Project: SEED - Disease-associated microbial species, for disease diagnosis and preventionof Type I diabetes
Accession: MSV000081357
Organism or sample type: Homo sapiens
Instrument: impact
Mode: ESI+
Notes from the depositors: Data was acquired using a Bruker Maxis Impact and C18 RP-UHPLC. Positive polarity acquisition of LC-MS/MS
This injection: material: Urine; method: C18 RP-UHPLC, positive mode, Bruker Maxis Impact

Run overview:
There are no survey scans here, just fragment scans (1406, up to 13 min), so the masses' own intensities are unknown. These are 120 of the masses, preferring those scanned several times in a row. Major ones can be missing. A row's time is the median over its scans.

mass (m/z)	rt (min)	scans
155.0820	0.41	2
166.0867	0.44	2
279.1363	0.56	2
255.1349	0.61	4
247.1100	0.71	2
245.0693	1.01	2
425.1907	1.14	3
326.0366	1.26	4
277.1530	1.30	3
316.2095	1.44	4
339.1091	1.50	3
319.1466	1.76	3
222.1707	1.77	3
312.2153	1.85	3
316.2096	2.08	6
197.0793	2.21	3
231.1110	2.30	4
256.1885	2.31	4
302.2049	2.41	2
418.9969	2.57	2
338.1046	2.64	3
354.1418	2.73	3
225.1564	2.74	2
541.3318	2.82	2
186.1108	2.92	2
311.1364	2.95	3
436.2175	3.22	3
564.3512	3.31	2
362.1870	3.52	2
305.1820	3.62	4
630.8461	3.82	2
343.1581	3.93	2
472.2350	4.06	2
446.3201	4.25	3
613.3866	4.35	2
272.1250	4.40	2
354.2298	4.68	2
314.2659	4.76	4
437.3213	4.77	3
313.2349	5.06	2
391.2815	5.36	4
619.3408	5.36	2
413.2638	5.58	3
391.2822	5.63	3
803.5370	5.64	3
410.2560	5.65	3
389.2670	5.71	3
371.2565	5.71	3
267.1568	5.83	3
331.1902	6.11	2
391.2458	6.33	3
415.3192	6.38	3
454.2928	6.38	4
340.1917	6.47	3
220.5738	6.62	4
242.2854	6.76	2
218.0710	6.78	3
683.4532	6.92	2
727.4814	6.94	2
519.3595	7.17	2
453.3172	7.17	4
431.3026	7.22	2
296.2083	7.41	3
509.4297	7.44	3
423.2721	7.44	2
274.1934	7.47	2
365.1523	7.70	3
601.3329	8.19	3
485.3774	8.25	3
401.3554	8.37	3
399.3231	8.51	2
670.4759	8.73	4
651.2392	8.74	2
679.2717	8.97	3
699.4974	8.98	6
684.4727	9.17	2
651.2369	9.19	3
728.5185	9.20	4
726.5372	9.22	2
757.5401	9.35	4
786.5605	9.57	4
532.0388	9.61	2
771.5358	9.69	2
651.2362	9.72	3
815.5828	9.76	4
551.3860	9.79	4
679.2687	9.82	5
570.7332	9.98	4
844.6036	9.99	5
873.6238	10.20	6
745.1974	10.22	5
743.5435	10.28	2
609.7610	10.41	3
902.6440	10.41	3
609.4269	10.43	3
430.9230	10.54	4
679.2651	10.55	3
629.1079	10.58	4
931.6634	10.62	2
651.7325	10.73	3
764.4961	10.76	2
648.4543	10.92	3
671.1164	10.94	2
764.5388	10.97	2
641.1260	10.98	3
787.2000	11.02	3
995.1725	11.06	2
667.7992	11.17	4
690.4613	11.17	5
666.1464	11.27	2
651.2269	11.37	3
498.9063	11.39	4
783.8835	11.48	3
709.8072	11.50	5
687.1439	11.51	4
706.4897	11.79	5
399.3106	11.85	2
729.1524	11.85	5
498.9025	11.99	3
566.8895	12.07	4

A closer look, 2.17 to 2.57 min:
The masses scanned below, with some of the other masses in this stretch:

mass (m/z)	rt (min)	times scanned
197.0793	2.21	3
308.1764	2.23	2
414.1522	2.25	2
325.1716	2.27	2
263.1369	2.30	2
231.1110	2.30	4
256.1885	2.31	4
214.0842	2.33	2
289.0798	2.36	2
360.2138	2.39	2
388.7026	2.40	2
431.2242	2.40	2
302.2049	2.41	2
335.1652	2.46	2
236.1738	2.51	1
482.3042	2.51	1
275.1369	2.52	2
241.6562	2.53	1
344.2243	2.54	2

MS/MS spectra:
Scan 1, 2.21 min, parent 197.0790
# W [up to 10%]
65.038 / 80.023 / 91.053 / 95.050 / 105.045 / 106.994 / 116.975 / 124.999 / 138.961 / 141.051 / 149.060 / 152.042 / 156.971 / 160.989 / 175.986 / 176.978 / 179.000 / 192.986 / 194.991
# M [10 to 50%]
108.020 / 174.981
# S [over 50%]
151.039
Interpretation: Best ion formula, uncertain: C10H13O4+. (p = 0.64).
Peak formulas, by exact mass: 151.039: C8H7O3+ | 149.060: C9H9O2+ | 95.050: C6H7O+ | 91.053: C7H7+
Ranked candidates for C10H12O4 [M+H]+: Ethyl vanillate, CCOC(=O)c1ccc(O)c(OC)c1: 0.29 | none of these: 0.71

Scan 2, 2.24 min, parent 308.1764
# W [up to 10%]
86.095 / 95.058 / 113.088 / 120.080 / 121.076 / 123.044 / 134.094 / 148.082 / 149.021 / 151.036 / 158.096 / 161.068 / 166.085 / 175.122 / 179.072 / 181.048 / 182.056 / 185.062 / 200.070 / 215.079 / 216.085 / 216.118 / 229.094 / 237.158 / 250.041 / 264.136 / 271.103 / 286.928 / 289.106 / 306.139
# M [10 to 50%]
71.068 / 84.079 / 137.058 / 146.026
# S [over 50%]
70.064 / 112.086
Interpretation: Fragments with one fitting formula: 84.079 C5H10N+, 70.064 C4H8N+. Possible markers: 70.064 (proline immonium). Ranked ion formulas (unconfirmed): C16H26N3OS+, score 0.09.

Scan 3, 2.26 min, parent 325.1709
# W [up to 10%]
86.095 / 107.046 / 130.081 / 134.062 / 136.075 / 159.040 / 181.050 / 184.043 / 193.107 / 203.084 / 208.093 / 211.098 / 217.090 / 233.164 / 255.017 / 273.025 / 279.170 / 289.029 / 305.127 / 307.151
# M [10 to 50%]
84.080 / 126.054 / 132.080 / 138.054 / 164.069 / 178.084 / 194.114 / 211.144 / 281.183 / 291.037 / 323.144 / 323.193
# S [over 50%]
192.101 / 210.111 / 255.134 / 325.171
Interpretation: Probably not a sample metabolite as such: calcium adduct ion, CaC16H31NOS+. (p = 0.55)

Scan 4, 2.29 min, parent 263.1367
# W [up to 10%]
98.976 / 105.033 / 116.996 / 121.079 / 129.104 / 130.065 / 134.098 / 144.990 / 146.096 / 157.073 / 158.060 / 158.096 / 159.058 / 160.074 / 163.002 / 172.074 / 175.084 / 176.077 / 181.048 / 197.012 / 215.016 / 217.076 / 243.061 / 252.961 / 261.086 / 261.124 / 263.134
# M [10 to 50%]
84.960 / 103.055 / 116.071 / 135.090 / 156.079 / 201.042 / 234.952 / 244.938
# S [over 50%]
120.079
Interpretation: Best ion formula, uncertain: C14H19N2O3+. (p = 0.53). Class: Carboxylic acids and derivatives.
Peak formulas, by exact mass: 172.074: C11H10NO+ | 160.074: C10H10NO+ | 158.096: C11H12N+ | 158.060: C10H8NO+ | 156.079: C11H10N+ | 146.096: C10H12N+ | 135.090: C8H11N2+ | 134.098: C9H12N+ | 130.065: C9H8N+ | 120.079: C8H10N+ | 116.071: C5H10NO2+ | 105.033: C7H5O+ | 103.055: C8H7+

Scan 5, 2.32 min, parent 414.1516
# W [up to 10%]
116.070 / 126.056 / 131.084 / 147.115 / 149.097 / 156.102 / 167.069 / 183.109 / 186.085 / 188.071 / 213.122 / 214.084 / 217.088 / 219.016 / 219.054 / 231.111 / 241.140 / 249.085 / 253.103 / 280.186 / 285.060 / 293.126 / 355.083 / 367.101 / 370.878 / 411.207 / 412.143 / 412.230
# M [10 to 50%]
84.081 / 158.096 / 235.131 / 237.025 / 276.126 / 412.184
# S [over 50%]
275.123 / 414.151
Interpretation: Fragments with one fitting formula: 116.070 C5H10NO2+, 84.081 C5H10N+.

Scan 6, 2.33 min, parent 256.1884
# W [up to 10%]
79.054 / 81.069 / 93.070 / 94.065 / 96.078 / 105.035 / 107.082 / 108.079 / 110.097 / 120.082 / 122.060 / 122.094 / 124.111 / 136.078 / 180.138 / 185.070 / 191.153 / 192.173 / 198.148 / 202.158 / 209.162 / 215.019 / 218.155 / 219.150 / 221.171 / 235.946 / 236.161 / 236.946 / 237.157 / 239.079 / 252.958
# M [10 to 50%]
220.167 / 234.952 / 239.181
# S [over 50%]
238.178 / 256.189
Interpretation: C14H26NO3+; most likely C14H25NO3 as [M+H]+. No structure assigned. (p = 0.90).
Peak formulas, by exact mass: 256.189: C14H26NO3+ precursor | 238.178: C14H24NO2+ | 220.167: C14H22NO+ | 192.173: C13H22N+ | 122.094: C8H12N+

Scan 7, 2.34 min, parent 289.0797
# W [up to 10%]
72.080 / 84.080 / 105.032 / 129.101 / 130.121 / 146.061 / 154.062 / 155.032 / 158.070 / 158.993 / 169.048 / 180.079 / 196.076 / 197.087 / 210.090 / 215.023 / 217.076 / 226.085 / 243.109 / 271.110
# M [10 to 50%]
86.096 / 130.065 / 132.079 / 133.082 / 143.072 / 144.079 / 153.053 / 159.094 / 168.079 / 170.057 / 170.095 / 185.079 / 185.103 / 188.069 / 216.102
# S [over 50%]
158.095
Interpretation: Fragments with one fitting formula: 86.096 C5H12N+, 84.080 C5H10N+, 72.080 C4H10N+. Possible markers: 86.096 (leucine or isoleucine immonium).

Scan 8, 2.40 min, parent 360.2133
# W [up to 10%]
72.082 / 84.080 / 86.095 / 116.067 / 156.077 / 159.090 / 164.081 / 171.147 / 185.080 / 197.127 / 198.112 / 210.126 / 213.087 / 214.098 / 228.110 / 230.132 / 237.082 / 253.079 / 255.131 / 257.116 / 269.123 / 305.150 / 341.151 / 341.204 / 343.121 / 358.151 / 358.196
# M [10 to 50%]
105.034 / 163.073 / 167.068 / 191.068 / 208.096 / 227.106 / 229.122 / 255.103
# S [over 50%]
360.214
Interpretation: Best ion formula, uncertain: C21H30NO4+. This scan alone may not settle the call. (p = 0.75).
Peak formulas, by exact mass: 360.214: C21H30NO4+ precursor | 257.116: C16H17O3+ | 229.122: C15H17O2+ | 227.106: C15H15O2+ | 210.126: C15H16N+ | 208.096: C11H14NO3+ | 198.112: C10H16NO3+ | 191.068: C11H11O3+ | 185.080: C9H13O4+ | 167.068: C9H11O3+ | 105.034: C7H5O+ | 86.095: C5H12N+ | 84.080: C5H10N+ | 72.082: C4H10N+

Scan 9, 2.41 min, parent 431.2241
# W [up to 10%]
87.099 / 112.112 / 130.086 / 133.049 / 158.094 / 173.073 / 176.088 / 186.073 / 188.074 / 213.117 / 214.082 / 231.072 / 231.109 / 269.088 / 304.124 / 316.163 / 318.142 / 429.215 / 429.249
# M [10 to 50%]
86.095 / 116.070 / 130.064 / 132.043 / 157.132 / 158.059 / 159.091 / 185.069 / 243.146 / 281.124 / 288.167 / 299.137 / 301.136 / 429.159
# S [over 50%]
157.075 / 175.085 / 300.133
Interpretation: C22H31N4O5+; most likely C22H30N4O5 as [M+H]+. No structure assigned. (p = 0.81).
Peak formulas, by exact mass: 318.142: C16H20N3O4+ | 316.163: C17H22N3O3+ | 300.133: C16H18N3O3+ | 281.124: C12H17N4O4+ | 231.072: C7H11N4O5+ | 214.082: C8H12N3O4+ | 213.117: C5H17N4O5+ | 185.069: C11H9N2O+ | 175.085: C10H11N2O+ | 159.091: C10H11N2+ | 158.059: C10H8NO+ | 157.132: C8H17N2O+ | 157.075: C10H9N2+ | 132.043: C8H6NO+ | 130.086: C6H12NO2+ | 130.064: C9H8N+ | 116.070: C5H10NO2+ | 112.112: C7H14N+ | 86.095: C5H12N+

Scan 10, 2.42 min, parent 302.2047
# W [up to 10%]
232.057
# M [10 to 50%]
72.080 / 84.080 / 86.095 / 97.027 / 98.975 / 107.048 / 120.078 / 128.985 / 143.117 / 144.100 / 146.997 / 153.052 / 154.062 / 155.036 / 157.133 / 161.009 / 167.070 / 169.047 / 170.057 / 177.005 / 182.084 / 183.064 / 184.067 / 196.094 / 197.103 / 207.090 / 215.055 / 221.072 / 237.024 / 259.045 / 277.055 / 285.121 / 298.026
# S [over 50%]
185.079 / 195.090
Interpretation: Fragments with one fitting formula: 86.095 C5H12N+, 84.080 C5H10N+, 72.080 C4H10N+. Possible markers: 86.095 (leucine or isoleucine immonium).

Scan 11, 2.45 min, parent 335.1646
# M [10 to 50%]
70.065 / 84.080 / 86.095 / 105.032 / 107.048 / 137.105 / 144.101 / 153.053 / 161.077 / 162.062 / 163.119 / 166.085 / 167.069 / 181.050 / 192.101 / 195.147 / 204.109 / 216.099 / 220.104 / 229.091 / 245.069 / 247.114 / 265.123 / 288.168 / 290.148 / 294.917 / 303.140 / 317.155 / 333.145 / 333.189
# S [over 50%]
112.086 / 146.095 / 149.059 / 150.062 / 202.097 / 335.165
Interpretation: Losses from the precursor: H2O to 317.155, CH4O to 303.140. Fragments with one fitting formula: 86.095 C5H12N+, 84.080 C5H10N+, 70.065 C4H8N+. Possible markers: 86.095 (leucine or isoleucine immonium), 70.065 (proline immonium).

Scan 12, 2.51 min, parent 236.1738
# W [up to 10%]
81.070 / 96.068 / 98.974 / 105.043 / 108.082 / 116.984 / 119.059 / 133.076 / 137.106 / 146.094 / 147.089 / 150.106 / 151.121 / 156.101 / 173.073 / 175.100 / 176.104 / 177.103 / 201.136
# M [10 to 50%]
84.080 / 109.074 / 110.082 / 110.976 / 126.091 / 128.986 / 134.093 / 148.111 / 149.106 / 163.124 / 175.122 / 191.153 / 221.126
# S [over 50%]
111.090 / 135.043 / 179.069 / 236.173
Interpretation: Losses from the precursor: CH3NO to 191.153. Fragments with one fitting formula: 108.082 C7H10N+, 84.080 C5H10N+.

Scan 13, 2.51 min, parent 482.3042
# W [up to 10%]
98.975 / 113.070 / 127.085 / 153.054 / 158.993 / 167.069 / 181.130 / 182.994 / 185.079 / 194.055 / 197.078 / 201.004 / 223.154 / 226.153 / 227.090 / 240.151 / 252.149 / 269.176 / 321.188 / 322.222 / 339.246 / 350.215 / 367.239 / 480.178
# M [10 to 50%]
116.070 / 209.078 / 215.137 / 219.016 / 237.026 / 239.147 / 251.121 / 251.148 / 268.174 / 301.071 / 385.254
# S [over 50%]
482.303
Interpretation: Fragments with one fitting formula: 116.070 C5H10NO2+.

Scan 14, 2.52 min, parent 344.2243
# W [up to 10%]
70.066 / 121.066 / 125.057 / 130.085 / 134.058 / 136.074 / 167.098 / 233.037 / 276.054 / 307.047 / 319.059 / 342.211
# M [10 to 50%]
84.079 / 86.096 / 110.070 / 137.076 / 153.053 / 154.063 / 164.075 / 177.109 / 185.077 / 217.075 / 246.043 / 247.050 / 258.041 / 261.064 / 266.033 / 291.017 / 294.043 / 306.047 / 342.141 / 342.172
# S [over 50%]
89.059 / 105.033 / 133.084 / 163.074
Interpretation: Best ion formula, uncertain: C14H34NO8+. (p = 0.57).
Peak formulas, by exact mass: 163.074: C10H11O2+ | 153.053: C8H9O3+ | 133.084: C6H13O3+ | 121.066: C8H9O+ | 105.033: C7H5O+ | 89.059: C4H9O2+

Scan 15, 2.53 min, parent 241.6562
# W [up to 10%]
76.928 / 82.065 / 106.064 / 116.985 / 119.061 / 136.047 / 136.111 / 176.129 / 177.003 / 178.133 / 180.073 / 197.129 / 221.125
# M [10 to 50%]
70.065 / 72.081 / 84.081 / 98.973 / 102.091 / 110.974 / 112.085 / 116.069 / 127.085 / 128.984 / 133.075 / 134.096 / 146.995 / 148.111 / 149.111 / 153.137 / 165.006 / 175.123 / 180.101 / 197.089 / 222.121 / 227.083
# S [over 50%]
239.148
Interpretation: Not annotated.

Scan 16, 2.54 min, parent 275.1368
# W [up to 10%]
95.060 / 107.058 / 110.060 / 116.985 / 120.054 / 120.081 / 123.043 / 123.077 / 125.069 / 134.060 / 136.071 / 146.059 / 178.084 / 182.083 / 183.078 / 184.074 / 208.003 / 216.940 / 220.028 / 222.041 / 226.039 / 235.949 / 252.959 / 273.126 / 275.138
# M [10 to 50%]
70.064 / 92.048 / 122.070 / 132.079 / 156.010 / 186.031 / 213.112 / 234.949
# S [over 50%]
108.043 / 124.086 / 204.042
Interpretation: Best ion formula, uncertain: C15H19N2O3+. This scan alone may not settle the call.

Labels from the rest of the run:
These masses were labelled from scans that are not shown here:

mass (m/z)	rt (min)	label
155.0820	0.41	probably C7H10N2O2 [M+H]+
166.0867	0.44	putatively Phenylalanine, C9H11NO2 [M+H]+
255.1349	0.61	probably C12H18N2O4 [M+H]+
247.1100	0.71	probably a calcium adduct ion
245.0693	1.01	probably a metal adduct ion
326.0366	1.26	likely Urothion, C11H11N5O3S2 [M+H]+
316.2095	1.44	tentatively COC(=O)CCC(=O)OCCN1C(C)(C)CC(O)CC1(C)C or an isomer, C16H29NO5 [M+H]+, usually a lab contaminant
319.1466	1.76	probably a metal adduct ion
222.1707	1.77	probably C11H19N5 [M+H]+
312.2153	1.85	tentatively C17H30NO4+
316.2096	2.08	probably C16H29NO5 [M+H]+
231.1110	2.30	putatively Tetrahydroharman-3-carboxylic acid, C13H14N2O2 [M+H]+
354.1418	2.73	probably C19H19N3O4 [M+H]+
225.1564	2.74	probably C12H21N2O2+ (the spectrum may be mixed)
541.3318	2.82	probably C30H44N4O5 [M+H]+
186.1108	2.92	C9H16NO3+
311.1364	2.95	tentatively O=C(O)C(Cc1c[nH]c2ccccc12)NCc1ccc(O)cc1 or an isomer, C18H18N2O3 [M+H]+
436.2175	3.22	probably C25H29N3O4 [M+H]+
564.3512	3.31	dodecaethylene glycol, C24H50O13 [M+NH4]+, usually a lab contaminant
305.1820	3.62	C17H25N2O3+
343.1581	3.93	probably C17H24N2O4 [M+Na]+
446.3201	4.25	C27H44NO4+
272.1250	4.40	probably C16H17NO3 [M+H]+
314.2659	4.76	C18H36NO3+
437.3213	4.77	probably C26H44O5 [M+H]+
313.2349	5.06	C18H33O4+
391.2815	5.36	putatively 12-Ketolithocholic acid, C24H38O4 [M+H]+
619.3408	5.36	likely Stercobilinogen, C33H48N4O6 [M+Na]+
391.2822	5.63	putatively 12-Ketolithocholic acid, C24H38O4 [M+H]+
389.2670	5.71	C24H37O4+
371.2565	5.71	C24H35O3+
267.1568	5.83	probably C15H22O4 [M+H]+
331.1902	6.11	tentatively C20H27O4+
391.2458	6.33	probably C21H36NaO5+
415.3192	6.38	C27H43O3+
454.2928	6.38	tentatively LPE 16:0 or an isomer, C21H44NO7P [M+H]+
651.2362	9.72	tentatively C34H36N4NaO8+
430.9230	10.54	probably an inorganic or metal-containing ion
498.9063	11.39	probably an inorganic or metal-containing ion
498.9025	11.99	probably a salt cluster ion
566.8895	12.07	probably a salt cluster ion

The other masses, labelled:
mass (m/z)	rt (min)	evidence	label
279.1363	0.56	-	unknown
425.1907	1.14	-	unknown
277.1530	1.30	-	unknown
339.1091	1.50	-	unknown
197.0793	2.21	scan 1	tentatively C10H13O4+
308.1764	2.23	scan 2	unknown
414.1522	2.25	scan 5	unknown
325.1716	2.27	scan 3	probably a calcium adduct ion
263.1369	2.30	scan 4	tentatively C14H19N2O3+
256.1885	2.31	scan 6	probably C14H25NO3 [M+H]+
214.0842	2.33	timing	probably [M+H-NH3]+ of the molecule that gives 231.1110 (putatively Tetrahydroharman-3-carboxylic acid)
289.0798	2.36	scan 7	unknown
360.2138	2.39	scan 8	tentatively C21H30NO4+
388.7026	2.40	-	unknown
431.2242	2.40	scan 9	probably C22H30N4O5 [M+H]+
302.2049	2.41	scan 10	unknown
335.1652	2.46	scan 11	unknown
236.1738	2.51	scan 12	unknown
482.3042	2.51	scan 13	unknown
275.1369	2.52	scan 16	tentatively C15H19N2O3+
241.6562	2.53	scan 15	unknown
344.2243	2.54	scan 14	tentatively C14H34NO8+
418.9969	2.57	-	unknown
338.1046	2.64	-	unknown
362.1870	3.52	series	likely a PEG-type polymer or detergent, in a series with steps of C2H4O
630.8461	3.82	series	likely a PEG-type polymer or detergent, in a series with steps of C2H4O
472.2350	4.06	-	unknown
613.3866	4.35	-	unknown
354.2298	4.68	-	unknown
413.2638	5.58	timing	probably [M+Na]+ of the molecule that gives 391.2822 (putatively 12-Ketolithocholic acid)
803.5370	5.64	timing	probably [2M+Na]+ of the molecule that gives 391.2822 (putatively 12-Ketolithocholic acid)
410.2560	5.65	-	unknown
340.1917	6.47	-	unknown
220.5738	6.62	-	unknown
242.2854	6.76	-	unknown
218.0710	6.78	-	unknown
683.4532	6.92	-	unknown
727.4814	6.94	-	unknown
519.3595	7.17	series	likely a PEG-type polymer or detergent, in a series with steps of C2H4O
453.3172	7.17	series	likely a PEG-type polymer or detergent, in a series with steps of C2H4O
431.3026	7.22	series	likely a PEG-type polymer or detergent, in a series with steps of C2H4O
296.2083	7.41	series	likely a PEG-type polymer or detergent, in a series with steps of C2H4O
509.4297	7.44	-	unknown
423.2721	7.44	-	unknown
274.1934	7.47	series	likely a PEG-type polymer or detergent, in a series with steps of C2H4O
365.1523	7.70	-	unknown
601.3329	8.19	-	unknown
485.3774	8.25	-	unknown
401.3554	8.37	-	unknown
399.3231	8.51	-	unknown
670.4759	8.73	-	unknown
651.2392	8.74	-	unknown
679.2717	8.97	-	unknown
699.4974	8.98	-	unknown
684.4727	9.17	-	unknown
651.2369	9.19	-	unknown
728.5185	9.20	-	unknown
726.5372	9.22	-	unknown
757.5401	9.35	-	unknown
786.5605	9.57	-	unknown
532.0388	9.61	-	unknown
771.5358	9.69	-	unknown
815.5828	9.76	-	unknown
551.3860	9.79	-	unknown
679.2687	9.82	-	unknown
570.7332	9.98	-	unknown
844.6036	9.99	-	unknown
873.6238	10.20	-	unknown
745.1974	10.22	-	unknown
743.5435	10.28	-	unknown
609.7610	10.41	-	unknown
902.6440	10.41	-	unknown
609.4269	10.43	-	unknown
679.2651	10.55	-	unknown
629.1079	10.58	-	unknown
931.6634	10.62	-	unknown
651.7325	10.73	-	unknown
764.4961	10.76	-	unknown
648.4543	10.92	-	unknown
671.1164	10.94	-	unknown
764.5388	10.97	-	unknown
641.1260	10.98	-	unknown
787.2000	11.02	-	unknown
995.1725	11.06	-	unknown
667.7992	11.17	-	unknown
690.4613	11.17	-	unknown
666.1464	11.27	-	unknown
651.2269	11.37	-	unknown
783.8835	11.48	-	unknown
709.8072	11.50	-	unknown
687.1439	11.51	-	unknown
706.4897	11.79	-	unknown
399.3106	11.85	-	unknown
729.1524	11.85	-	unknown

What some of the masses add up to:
- At 2.30 min, 2 masses probably come from one molecule, putatively Tetrahydroharman-3-carboxylic acid (C13H14N2O2): 231.1110 [M+H]+ and 214.0842 [M+H-NH3]+.
- At 5.63 min, 3 masses probably come from one molecule, putatively 12-Ketolithocholic acid (C24H38O4): 391.2822 [M+H]+, 413.2638 [M+Na]+ and 803.5370 [2M+Na]+.